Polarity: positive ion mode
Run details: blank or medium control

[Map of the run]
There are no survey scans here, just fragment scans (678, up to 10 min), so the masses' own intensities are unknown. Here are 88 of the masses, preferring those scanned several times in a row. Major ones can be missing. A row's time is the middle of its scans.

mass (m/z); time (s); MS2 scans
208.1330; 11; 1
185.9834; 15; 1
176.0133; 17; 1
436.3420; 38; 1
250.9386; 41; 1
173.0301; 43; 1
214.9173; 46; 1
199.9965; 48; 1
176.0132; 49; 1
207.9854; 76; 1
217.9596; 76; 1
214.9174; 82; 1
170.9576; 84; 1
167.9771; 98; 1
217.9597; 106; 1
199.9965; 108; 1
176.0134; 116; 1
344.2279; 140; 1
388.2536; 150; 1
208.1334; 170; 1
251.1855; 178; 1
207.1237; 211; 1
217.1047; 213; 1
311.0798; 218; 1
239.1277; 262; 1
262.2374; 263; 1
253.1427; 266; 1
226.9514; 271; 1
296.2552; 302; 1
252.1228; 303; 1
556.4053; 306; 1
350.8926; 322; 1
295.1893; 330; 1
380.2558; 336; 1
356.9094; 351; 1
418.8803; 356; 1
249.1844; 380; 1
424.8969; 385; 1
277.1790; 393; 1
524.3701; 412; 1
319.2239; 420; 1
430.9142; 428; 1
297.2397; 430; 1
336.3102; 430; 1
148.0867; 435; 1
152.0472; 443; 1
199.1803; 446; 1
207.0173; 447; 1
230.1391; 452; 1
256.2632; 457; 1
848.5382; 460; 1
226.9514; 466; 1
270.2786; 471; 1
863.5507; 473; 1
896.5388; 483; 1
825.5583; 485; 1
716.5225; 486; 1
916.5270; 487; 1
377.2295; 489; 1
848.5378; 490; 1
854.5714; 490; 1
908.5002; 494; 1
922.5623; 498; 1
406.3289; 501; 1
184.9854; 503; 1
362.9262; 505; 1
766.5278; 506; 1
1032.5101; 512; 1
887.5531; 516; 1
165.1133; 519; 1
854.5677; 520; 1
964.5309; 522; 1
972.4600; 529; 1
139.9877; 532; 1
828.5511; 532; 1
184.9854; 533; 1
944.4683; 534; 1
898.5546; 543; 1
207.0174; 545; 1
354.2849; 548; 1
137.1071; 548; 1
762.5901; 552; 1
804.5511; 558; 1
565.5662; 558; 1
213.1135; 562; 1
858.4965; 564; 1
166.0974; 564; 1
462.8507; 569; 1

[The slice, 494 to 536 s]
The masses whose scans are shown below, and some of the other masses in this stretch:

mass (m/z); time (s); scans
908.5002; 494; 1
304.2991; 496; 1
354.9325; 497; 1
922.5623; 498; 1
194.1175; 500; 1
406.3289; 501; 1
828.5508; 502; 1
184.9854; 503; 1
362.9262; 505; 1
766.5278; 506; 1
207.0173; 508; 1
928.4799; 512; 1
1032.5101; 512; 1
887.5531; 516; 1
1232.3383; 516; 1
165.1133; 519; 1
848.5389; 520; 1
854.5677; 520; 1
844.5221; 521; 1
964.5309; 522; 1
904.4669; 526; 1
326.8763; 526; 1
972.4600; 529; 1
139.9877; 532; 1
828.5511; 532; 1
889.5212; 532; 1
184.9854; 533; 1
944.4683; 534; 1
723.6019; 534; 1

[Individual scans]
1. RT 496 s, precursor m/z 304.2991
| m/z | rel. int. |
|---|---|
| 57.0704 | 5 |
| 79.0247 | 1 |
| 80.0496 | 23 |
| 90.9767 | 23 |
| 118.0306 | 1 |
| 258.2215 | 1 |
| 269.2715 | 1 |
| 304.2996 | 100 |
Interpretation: [M]+ of C21H38N: Cetylpyridinium, CCCCCCCCCCCCCCCC[n+]1ccccc1, or an isomer much like it. Class: Pyridines and derivatives.
Peak assignments: 57.0704: C4H9+ | 80.0496: C5H6N+ | 304.2996: precursor

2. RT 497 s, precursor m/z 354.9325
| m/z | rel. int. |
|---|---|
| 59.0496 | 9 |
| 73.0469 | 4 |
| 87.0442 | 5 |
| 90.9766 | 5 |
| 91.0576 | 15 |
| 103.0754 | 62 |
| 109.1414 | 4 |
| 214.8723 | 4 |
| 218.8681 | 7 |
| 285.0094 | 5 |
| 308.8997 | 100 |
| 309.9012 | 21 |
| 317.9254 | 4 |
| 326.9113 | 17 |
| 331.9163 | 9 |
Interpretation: Reads as inorganic or metal-containing ion.

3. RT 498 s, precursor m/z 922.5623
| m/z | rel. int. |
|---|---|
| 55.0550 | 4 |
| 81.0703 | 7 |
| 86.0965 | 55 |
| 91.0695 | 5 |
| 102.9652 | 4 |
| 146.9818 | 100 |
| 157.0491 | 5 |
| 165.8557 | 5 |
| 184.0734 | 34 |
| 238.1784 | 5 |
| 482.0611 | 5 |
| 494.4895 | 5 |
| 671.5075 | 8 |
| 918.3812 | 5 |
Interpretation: Unassigned.

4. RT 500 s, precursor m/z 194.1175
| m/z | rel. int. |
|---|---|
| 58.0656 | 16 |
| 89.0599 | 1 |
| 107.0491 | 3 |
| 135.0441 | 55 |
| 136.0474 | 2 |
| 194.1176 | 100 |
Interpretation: [M]+ of C11H16NO2; best candidate, uncertain: (4-carboxyphenyl)methyl-trimethylazanium, C[N+](C)(C)Cc1ccc(C(=O)O)cc1.
Candidates for C11H16NO2 [M]+, with the chance of each: (4-carboxyphenyl)methyl-trimethylazanium, C[N+](C)(C)Cc1ccc(C(=O)O)cc1 0.58 | (3-carboxyphenyl)methyl-trimethylazanium, C[N+](C)(C)Cc1cccc(C(=O)O)c1 0.06 | other 0.36
Peak assignments: 58.0656: C3H8N+ (C8H8O2 lost) | 107.0491: C7H7O+ (C4H9NO lost) | 135.0441: C8H7O2+ (C3H9N lost) | 194.1176: precursor

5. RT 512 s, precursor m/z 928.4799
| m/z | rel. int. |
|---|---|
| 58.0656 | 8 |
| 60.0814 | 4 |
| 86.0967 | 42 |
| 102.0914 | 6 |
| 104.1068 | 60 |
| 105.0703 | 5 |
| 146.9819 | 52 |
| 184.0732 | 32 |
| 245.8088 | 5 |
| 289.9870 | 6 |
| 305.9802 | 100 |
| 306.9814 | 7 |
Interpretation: No confident match or formula.

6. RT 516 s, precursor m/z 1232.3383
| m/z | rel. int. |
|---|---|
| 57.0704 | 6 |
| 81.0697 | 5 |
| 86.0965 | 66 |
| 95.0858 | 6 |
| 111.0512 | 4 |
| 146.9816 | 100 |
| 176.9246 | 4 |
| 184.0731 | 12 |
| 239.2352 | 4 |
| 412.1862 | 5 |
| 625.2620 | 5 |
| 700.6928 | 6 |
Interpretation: Unknown.

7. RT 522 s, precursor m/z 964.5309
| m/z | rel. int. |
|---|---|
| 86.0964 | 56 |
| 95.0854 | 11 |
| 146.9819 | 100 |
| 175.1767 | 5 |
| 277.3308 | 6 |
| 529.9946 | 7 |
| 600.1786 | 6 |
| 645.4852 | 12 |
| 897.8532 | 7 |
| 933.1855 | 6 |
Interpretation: Unknown.

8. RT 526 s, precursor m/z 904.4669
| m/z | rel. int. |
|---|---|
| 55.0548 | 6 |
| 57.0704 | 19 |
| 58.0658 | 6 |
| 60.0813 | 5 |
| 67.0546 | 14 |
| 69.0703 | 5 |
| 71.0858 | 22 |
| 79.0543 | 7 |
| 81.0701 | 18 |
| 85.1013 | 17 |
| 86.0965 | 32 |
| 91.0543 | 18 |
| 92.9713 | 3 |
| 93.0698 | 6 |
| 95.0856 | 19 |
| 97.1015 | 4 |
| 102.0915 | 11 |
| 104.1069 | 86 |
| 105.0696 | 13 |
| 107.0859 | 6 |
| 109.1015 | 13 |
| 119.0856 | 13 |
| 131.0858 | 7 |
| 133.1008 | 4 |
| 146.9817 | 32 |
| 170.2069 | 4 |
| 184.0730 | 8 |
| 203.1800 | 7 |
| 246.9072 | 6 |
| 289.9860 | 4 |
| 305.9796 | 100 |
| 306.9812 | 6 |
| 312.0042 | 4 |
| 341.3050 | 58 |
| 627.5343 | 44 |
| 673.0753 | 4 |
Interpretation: Best ion formula, uncertain: C44H62N11O10+. This spectrum alone may not be enough to confirm it.
Candidates for C44H61N11O10 [M+H]+, with the chance of each: [des-Arg(9)]-bradykinin, N=C(N)NCCCC(N)C(=O)N1CCCC1C(=O)N1CCCC1C(=O)NCC(=O)NC(Cc1ccccc1)C(=O)NC(CO)C(=O)N1CCCC1C(=O)NC(Cc1ccccc1)C(=O)O 0.21 | other 0.79
Peak assignments: 55.0548: C4H7+ | 57.0704: C4H9+ | 58.0658: C3H8N+ | 60.0813: C3H10N+ | 67.0546: C5H7+ | 69.0703: C5H9+ | 71.0858: C5H11+ | 79.0543: C6H7+ | 81.0701: C6H9+ | 85.1013: C6H13+ | 86.0965: C5H12N+ | 91.0543: C7H7+ | 93.0698: C7H9+ | 95.0856: C7H11+ | 102.0915: C5H12NO+ | 104.1069: C5H14NO+ | 105.0696: C8H9+ | 107.0859: C8H11+ | 109.1015: C8H13+ | 119.0856: C9H11+ | 131.0858: C10H11+ | 133.1008: C10H13+ | 203.1800: C15H23+ | 341.3050: C21H41O3+

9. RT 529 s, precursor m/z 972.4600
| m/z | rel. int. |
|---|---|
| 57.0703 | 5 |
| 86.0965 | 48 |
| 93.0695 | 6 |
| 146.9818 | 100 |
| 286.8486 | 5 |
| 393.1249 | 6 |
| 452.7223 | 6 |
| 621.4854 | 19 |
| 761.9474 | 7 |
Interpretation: Not annotated.

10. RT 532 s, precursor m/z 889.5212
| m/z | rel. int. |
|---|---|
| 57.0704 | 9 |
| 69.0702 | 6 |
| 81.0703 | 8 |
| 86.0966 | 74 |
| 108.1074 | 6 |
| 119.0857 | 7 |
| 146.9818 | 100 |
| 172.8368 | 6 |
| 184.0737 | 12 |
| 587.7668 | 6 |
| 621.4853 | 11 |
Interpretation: Unknown.

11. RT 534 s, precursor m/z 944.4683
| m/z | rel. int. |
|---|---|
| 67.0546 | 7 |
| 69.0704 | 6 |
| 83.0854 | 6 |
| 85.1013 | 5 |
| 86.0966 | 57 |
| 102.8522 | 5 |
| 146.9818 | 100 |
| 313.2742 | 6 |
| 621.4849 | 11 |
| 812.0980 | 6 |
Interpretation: Unknown.

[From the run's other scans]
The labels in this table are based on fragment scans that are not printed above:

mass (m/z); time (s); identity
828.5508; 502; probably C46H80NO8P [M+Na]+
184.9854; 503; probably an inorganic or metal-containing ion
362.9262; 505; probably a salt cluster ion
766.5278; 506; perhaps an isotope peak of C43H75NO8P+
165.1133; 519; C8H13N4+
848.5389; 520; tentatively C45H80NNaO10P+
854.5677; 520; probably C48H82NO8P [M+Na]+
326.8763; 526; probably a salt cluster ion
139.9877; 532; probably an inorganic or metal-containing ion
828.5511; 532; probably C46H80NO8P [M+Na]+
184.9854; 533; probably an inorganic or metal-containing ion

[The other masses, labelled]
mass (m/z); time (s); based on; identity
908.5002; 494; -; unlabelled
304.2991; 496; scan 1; Cetylpyridinium or an isomer, C21H38N [M]+, usually a lab contaminant
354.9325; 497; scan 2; probably an inorganic or metal-containing ion
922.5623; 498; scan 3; unlabelled
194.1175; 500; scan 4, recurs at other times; tentatively (4-carboxyphenyl)methyl-trimethylazanium, C11H16NO2 [M]+, usually a lab contaminant (perhaps background, or a peak's tail)
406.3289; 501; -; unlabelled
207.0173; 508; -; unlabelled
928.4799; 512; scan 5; unlabelled
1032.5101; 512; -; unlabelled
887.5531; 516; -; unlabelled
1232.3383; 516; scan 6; unlabelled
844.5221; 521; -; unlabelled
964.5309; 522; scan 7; unlabelled
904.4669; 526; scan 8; tentatively C44H62N11O10+
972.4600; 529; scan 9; unlabelled
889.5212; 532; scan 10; unlabelled
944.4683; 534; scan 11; unlabelled
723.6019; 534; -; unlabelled